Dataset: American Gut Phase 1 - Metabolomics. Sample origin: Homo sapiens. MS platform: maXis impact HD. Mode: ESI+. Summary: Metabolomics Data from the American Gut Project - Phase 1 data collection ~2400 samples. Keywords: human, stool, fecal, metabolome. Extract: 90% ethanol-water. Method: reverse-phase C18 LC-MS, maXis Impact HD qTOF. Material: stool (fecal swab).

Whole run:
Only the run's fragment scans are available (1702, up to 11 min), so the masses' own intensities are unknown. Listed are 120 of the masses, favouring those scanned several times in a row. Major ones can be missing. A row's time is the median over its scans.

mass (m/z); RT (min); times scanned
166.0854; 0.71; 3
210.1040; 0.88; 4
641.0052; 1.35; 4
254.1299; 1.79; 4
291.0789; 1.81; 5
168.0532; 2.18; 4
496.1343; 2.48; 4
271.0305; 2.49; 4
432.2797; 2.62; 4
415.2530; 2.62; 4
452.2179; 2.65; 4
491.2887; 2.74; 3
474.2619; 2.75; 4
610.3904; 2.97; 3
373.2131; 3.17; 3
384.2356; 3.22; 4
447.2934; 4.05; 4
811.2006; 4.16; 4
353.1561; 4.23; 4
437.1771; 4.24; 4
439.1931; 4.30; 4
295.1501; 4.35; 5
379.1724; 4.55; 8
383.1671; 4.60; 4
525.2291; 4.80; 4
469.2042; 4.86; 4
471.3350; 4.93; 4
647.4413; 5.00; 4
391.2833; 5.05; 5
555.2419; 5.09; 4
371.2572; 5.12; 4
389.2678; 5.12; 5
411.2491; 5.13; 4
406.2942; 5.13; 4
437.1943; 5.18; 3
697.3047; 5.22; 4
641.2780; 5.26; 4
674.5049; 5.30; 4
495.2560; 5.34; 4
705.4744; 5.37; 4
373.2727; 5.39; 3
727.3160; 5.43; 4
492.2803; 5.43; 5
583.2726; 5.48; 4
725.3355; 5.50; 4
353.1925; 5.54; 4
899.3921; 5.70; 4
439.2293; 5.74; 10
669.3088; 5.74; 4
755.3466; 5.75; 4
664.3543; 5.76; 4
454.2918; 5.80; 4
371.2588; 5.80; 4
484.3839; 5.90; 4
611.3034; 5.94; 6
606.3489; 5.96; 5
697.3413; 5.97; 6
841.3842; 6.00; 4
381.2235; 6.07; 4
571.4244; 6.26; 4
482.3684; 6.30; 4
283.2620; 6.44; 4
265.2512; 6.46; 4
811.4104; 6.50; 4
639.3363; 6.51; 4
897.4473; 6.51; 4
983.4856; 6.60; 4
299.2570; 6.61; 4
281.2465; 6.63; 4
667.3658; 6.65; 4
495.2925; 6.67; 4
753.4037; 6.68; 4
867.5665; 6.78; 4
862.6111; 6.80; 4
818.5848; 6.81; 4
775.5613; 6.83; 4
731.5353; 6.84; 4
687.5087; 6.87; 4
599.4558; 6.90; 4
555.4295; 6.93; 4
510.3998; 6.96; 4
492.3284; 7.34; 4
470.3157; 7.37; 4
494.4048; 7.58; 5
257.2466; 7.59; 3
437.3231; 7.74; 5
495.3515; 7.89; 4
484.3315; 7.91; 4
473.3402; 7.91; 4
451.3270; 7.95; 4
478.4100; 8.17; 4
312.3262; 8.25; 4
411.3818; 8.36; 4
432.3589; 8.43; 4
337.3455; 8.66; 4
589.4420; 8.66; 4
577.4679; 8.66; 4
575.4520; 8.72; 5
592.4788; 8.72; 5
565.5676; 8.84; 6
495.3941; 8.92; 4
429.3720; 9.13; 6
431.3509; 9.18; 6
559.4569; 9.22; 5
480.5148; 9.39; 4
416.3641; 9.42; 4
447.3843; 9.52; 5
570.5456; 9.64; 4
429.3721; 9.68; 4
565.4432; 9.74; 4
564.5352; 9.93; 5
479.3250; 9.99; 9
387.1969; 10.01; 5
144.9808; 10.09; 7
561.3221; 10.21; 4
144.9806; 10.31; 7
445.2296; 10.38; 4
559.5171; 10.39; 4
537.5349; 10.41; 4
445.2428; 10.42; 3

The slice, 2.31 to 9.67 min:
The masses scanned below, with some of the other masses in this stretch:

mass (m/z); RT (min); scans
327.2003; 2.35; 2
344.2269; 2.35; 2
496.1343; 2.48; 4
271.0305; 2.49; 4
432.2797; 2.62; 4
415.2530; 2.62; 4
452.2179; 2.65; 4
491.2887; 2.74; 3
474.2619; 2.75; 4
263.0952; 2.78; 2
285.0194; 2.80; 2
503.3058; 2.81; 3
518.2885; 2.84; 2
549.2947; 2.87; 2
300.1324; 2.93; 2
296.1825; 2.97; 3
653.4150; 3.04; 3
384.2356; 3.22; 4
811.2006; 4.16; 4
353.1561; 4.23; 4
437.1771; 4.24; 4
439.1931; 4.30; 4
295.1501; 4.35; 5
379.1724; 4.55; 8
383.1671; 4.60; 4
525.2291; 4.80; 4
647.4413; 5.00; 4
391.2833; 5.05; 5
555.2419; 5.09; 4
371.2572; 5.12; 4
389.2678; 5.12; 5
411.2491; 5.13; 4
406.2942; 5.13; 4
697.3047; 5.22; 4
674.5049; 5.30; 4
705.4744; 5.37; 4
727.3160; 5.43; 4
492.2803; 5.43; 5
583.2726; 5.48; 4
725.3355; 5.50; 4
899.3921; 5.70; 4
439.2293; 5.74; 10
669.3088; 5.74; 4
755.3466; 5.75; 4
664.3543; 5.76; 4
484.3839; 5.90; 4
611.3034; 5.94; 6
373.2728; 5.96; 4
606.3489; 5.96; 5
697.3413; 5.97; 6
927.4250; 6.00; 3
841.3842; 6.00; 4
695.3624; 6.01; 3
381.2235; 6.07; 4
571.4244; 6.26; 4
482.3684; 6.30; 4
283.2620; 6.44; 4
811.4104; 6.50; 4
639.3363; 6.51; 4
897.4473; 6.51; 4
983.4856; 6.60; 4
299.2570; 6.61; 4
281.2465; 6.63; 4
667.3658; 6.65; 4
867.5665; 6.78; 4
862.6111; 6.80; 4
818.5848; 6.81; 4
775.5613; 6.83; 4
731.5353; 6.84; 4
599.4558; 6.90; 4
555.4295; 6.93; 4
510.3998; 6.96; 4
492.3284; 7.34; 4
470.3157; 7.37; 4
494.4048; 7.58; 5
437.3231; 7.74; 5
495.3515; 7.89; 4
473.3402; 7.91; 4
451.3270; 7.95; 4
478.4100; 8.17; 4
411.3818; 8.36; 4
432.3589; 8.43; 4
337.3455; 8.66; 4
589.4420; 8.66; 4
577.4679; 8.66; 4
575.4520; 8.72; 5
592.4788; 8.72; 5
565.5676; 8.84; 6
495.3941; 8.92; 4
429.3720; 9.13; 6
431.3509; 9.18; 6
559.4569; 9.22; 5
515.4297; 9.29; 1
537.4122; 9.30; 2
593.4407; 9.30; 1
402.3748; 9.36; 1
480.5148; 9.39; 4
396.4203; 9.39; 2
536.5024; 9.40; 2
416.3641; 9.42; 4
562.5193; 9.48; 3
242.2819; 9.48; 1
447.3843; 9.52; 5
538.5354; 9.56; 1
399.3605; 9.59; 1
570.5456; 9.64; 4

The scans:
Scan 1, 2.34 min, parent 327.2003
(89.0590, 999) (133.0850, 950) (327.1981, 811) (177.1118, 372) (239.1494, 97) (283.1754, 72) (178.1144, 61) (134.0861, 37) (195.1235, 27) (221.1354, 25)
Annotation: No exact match. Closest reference: Nonaethylene glycol, OCCOCCOCCOCCOCCOCCOCCOCCOCCO ([M+H]+ 415.2538), shifted by -88.0524 (-C4H8O2). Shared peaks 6, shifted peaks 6. Likely C14H30O8, observed as [M+H]+. The link is tentative.
Assigned peaks: 89.0590 = C4H9O2+; 133.0850 = C6H13O3+; 195.1235 = C8H19O5+; 239.1494 = C10H23O6+; 283.1754 = C12H27O7+; 327.1981 = C14H31O8+ precursor

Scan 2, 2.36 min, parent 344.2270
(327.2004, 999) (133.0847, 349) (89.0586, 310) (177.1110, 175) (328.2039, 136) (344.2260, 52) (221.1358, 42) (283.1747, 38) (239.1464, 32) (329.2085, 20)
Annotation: Comes out with scan 1, and the two masses fit one molecule, C14H30O8, as [M+H]+ there and [M+NH4]+ here. C14H30O8, seen as [M+NH4]+; assigned to heptaethylene glycol, OCCOCCOCCOCCOCCOCCOCCO. (p = 0.97). Likely class: Organooxygen compounds.
Assigned peaks: 89.0586 = C4H9O2+ from *CCOCCO; 133.0847 = C6H13O3+ from *CCOCCOCCO; 327.2004 = C14H31O8+; 344.2260 = C14H34NO8+ precursor
Chance of each structure for C14H30O8 [M+NH4]+: heptaethylene glycol, OCCOCCOCCOCCOCCOCCOCCO, p=97%; something else, p=3%

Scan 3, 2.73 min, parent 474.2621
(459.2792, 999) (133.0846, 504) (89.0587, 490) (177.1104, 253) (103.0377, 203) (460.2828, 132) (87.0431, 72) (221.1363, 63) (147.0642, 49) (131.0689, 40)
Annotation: Fragments with one fitting formula: 89.0587 C4H9O2+, 87.0431 C4H7O2+.

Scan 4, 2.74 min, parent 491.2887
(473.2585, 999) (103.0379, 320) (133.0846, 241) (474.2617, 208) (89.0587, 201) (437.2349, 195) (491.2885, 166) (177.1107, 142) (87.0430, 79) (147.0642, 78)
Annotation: Best ion formula, uncertain: C28H44O5P+. The call may need more than this one scan.

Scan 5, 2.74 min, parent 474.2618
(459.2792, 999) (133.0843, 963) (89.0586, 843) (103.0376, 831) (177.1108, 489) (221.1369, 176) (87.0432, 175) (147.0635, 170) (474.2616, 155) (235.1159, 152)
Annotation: Fragments with one fitting formula: 89.0586 C4H9O2+, 87.0432 C4H7O2+.

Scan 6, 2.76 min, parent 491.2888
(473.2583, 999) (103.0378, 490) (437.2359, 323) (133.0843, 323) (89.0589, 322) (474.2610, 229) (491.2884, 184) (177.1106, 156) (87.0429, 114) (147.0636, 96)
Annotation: Best ion formula, uncertain: C28H44O5P+. The call may need more than this one scan.

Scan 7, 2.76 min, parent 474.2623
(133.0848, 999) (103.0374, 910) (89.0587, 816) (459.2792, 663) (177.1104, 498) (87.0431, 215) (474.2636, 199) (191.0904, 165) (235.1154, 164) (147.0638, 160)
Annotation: Fragments with one fitting formula: 89.0587 C4H9O2+, 87.0431 C4H7O2+.

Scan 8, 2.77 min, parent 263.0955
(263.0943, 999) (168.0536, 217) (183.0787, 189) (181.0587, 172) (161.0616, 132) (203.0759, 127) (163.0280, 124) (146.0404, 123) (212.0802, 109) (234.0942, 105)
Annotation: Unknown.

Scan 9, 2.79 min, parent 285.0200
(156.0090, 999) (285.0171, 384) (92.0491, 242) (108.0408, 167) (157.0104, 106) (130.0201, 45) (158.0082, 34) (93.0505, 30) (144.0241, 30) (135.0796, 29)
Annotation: [M+H]+ of C10H9ClN4O2S, probably Sulfachloropyridazine, Nc1ccc(S(=O)(=O)Nc2ccc(Cl)nn2)cc1. (p = 0.89). Likely class: Benzene and substituted derivatives.
Assigned peaks: 92.0491 = C6H6N+ from *c1ccc(N)cc1; 285.0171 = C10H10ClN4O2S+ precursor
Chance of each structure for C10H9ClN4O2S [M+H]+: Sulfachloropyridazine, Nc1ccc(S(=O)(=O)Nc2ccc(Cl)nn2)cc1, p=89%; Sulfaclozine, Nc1ccc(S(=O)(=O)Nc2cncc(Cl)n2)cc1, p=4%; something else, p=7%

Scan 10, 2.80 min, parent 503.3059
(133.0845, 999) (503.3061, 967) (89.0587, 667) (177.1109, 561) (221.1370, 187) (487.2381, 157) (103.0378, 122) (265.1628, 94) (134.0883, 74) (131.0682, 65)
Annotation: C22H46O12, seen as [M+H]+; assigned to undecaethylene glycol, OCCOCCOCCOCCOCCOCCOCCOCCOCCOCCOCCO. (p = 0.94).
Assigned peaks: 89.0587 = C4H9O2+ from *CCOCCO; 221.1370 = C10H21O5+ from *CCOCCOCCOCCOCCO; 265.1628 = C12H25O6+ from *CCOCCOCCOCCOCCOCCO; 503.3061 = C22H47O12+ precursor
Chance of each structure for C22H46O12 [M+H]+: undecaethylene glycol, OCCOCCOCCOCCOCCOCCOCCOCCOCCOCCOCCO, p=94%; something else, p=6%

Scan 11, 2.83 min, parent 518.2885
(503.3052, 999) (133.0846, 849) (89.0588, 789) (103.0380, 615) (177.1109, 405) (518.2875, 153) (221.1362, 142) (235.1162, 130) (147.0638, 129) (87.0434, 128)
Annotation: Fragments with one fitting formula: 103.0380 C4H7O3+, 89.0588 C4H9O2+, 87.0434 C4H7O2+.

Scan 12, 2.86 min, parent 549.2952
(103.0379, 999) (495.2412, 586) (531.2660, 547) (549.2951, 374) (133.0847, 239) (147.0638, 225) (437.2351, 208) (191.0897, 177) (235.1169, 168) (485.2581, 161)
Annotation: Fragments with one fitting formula: 103.0379 C4H7O3+.

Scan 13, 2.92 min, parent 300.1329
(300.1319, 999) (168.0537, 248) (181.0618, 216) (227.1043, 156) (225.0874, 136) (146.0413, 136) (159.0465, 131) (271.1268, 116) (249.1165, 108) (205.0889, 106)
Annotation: Best ion formula, uncertain: C11H19ClN7O+. A better scan would help confirm this.

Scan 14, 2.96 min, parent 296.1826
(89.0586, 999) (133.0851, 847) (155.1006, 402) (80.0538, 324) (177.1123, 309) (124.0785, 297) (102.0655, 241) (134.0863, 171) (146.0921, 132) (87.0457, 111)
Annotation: Fragments with one fitting formula: 102.0655 C3H8N3O+, 89.0586 C4H9O2+.

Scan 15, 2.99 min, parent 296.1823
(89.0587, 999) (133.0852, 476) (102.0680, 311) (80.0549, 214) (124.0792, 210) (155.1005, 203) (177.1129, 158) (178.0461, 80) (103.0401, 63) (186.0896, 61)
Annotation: Fragments with one fitting formula: 89.0587 C4H9O2+.

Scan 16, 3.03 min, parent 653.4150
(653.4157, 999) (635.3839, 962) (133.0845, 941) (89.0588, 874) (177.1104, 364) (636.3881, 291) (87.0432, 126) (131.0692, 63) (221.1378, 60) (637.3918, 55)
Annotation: Fragments with one fitting formula: 89.0588 C4H9O2+, 87.0432 C4H7O2+.

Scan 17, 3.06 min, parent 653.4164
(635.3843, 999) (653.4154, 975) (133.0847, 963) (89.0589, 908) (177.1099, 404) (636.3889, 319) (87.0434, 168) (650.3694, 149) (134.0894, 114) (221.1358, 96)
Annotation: Fragments with one fitting formula: 89.0589 C4H9O2+, 87.0434 C4H7O2+.

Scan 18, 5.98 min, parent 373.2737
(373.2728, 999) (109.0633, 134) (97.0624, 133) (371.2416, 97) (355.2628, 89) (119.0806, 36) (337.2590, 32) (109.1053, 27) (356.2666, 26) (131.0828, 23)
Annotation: Ion formula C24H37O3+; adduct and structure open.

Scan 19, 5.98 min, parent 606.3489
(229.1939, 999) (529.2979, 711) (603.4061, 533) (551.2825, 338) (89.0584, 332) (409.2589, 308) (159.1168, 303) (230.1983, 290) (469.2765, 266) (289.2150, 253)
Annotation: Best ion formula, uncertain: C29H52NO12+. A better scan would help confirm this. (p = 0.81).
Assigned peaks: 159.1168 = C12H15+; 229.1939 = C17H25+; 289.2150 = C19H29O2+; 409.2589 = C23H37O6+; 469.2765 = C25H41O8+; 529.2979 = C27H45O10+

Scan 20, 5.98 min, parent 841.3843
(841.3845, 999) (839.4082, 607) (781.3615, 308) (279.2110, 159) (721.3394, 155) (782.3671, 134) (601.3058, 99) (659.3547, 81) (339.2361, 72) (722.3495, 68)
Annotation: Best ion formula, uncertain: C39H62NaO18+. This ion alone may not settle the call. (p = 0.78).
Assigned peaks: 279.2110 = C21H27+; 339.2361 = C16H35O7+; 841.3845 = C39H62NaO18+ precursor

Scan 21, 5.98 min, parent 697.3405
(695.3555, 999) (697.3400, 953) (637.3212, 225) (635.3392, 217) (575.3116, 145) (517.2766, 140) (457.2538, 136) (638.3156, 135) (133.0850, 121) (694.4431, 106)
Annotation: Best ion formula, uncertain: C33H54NaO14+. A better scan would help confirm this.

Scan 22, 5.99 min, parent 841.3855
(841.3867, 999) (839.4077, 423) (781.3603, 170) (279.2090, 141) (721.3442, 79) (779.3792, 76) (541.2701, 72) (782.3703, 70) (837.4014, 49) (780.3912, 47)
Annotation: Best ion formula, uncertain: C39H62NaO18+. This ion alone may not settle the call. (p = 0.75).
Assigned peaks: 721.3442 = C37H53O14+; 779.3792 = C38H60NaO15+; 780.3912 = C38H61NaO15+•; 781.3603 = C37H58NaO16+; 841.3867 = C39H62NaO18+ precursor

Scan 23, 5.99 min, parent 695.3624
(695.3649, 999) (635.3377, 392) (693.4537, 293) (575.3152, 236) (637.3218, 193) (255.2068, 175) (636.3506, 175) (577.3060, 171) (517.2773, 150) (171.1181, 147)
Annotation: Ion formula C36H55O13+; adduct and structure open. A better scan would help confirm this.

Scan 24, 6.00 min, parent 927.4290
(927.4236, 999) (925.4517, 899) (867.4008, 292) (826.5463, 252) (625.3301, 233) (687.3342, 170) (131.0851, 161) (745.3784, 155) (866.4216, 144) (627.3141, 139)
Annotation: Fragments with one fitting formula: 131.0851 C10H11+.

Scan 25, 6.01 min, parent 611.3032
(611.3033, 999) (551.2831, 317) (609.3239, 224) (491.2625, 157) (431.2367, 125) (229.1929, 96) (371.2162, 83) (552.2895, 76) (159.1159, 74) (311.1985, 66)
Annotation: Best ion formula, uncertain: C29H48NaO12+. A better scan would help confirm this. (p = 0.80).
Assigned peaks: 159.1159 = C12H15+; 371.2162 = C21H32NaO4+; 611.3033 = C29H48NaO12+ precursor

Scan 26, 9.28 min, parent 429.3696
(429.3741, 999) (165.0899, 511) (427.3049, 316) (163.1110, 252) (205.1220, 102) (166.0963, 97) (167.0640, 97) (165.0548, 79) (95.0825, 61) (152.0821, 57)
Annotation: Ion formula C29H49O2+; adduct and structure open. A better scan would help confirm this. (p = 0.91).
Assigned peaks: 152.0821 = C9H12O2+•; 163.1110 = C11H15O+; 165.0899 = C10H13O2+; 205.1220 = C13H17O2+; 429.3741 = C29H49O2+ precursor

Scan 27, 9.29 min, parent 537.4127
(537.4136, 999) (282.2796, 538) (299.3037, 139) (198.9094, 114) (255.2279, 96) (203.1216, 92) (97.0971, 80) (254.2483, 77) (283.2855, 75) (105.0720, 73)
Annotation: Best ion formula, uncertain: C30H58NaO6+. This ion alone may not settle the call.

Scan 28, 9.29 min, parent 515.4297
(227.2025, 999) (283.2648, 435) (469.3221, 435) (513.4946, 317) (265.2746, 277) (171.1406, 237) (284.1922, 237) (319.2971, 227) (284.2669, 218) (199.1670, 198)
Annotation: Best ion formula, uncertain: C30H59O6+. A better scan would help confirm this.

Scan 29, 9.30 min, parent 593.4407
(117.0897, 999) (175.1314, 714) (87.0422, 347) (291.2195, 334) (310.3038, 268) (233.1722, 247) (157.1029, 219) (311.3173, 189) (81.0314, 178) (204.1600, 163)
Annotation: Best ion formula, uncertain: C30H61N2O9+. A better scan would help confirm this.

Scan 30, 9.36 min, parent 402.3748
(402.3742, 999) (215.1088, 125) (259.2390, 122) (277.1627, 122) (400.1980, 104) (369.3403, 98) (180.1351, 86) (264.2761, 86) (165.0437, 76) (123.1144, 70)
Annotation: Best ion formula, uncertain: C27H48NO+. A better scan would help confirm this.

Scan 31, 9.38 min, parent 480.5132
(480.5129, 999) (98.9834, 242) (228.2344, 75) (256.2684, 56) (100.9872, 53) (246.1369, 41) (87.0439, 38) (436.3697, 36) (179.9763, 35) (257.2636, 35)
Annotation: Best ion formula, uncertain: C32H66NO+. A better scan would help confirm this.

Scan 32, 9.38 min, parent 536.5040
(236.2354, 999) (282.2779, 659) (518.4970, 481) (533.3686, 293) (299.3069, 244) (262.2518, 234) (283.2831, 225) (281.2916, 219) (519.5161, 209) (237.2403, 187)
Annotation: Best ion formula, uncertain: C34H66NO3+.

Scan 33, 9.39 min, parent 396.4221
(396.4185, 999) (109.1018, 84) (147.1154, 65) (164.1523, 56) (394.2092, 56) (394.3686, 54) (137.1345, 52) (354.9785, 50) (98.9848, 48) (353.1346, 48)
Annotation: Best ion formula, uncertain: C26H54NO+. A better scan would help confirm this.

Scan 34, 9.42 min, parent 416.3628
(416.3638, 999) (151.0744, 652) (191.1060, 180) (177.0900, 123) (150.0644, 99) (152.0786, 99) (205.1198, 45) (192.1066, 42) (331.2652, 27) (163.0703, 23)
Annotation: Candidate ion formulas, none certain: C26H46N3O+ 0.11.

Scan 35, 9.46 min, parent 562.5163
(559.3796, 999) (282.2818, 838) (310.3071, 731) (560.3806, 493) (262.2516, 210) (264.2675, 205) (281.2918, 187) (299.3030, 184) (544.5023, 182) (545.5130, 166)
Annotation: Ion formula C36H68NO3+; adduct and structure open. A better scan would help confirm this. Much of the strong signal is not assigned to this ion.

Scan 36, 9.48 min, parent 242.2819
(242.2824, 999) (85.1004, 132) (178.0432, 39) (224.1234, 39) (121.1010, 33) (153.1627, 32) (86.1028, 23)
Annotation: Fragments with one fitting formula: 85.1004 C6H13+.

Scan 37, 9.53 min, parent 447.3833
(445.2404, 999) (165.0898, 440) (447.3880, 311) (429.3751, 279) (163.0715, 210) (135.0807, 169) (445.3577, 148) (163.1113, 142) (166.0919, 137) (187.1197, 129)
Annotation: Best ion formula, uncertain: C29H51O3+. Much of the strong signal is not assigned to this ion.

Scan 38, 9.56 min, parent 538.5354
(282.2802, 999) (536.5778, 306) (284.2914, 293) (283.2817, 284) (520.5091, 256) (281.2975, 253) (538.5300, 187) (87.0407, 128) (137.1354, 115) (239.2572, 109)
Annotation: Unknown.

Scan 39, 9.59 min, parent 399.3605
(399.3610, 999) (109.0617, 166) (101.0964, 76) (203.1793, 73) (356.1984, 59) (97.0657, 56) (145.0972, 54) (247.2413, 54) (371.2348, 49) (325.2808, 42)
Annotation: Ion formula C28H47O+; adduct and structure open. A better scan would help confirm this.

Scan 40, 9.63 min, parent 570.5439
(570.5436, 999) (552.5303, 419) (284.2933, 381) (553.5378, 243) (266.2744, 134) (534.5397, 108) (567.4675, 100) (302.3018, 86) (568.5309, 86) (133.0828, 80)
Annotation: Best ion formula, uncertain: C35H72NO4+.

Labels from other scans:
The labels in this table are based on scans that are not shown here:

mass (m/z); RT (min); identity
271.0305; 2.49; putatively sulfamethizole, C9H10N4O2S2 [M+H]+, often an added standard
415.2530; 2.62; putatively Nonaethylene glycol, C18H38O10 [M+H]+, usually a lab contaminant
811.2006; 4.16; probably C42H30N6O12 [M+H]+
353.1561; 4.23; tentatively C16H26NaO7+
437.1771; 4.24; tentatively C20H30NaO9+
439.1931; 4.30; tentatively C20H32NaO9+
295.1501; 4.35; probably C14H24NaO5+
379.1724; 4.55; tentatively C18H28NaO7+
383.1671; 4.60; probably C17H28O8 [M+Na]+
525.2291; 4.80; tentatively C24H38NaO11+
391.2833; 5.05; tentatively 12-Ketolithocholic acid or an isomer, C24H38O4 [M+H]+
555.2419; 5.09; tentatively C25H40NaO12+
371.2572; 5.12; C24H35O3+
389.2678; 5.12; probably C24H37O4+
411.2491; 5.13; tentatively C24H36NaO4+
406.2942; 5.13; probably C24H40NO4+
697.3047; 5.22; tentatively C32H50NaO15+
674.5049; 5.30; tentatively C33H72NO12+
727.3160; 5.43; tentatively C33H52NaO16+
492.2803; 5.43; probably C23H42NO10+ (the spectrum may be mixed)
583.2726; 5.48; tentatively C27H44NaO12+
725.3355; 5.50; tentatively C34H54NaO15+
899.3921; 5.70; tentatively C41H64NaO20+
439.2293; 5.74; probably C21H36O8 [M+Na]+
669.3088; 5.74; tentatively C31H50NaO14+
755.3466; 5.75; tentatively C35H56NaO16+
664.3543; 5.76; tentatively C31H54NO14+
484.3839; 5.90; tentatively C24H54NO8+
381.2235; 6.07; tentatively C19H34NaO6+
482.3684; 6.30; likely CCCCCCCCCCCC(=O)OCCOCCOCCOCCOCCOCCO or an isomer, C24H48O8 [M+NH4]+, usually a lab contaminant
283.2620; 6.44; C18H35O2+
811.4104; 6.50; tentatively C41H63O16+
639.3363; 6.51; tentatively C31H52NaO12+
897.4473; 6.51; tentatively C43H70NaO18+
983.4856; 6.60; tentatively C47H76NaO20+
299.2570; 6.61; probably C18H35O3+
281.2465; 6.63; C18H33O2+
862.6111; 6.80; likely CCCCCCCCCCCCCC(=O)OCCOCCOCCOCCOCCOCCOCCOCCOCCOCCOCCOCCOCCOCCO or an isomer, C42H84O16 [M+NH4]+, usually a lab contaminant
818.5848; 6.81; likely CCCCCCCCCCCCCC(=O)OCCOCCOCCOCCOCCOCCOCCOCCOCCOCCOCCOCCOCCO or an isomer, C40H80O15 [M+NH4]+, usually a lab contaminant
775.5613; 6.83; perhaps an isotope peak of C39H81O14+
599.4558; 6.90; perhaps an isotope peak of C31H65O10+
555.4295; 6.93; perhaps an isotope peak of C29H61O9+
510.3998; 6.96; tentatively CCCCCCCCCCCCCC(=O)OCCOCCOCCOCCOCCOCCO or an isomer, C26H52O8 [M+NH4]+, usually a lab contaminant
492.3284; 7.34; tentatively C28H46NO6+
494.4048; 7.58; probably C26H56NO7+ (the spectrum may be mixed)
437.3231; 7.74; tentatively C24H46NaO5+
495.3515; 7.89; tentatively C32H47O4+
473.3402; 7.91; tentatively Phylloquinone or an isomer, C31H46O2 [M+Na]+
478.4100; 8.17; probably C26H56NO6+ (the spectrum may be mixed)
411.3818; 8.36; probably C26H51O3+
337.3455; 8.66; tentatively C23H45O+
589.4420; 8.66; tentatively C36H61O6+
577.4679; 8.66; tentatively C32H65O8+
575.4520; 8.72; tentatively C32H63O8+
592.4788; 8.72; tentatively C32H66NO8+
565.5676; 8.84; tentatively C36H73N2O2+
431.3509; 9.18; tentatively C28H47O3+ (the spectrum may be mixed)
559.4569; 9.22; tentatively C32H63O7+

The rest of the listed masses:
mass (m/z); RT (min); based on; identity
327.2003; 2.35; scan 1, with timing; probably [M+H]+ of the molecule that gives 344.2269 (heptaethylene glycol), usually a lab contaminant
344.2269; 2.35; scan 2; heptaethylene glycol, C14H30O8 [M+NH4]+, usually a lab contaminant
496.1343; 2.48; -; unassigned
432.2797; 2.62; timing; probably [M+NH4]+ of the molecule that gives 415.2530 (putatively Nonaethylene glycol), usually a lab contaminant
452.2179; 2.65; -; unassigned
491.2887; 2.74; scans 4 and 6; tentatively C28H44O5P+
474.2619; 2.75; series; likely an ethoxylated polymer, one of a series with steps of C2H4O
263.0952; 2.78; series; likely an ethoxylated polymer, one of a series with steps of C2H4O
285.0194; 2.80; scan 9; likely Sulfachloropyridazine, C10H9ClN4O2S [M+H]+, often an added standard
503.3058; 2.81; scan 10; undecaethylene glycol, C22H46O12 [M+H]+, usually a lab contaminant
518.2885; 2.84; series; likely an ethoxylated polymer, one of a series with steps of C2H4O
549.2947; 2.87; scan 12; unassigned
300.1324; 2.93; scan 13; tentatively C11H19ClN7O+
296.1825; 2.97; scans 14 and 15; unassigned
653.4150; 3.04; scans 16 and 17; unassigned
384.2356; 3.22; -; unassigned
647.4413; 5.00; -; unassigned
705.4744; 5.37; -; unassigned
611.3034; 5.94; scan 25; tentatively C29H48NaO12+
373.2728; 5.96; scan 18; probably C24H37O3+
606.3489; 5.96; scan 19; tentatively C29H52NO12+
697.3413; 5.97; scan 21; tentatively C33H54NaO14+
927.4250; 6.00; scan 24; unassigned
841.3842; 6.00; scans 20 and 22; tentatively C39H62NaO18+
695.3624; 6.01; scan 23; probably C36H55O13+
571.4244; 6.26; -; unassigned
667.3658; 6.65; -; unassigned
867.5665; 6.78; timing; probably [M+Na]+ of the molecule that gives 862.6111 (C42H84O16), usually a lab contaminant
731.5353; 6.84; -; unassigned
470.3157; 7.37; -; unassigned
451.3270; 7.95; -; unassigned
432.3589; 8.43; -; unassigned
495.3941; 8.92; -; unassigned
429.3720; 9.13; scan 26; probably C29H49O2+
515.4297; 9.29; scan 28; tentatively C30H59O6+
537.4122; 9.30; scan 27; tentatively C30H58NaO6+
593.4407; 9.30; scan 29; tentatively C30H61N2O9+
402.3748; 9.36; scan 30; tentatively C27H48NO+
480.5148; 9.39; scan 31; tentatively C32H66NO+
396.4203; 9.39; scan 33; tentatively C26H54NO+
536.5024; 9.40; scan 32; tentatively C34H66NO3+
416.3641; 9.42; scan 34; unassigned
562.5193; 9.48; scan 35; probably C36H68NO3+ (the spectrum may be mixed)
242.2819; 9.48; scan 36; unassigned
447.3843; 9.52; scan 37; tentatively C29H51O3+ (the spectrum may be mixed)
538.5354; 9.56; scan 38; unassigned
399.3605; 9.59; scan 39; probably C28H47O+
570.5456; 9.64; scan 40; tentatively C35H72NO4+

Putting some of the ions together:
- At 2.35 min, 2 masses probably come from one molecule, heptaethylene glycol (C14H30O8), usually a lab contaminant: 344.2269 [M+NH4]+ and 327.2003 [M+H]+.
- At 2.62 min, 2 masses probably come from one molecule, putatively Nonaethylene glycol (C18H38O10), usually a lab contaminant: 415.2530 [M+H]+ and 432.2797 [M+NH4]+.
- At 6.80 min, 2 masses probably come from one molecule, likely CCCCCCCCCCCCCC(=O)OCCOCCOCCOCCOCCOCCOCCOCCOCCOCCOCCOCCOCCOCCO or an isomer (C42H84O16), usually a lab contaminant: 862.6111 [M+NH4]+ and 867.5665 [M+Na]+.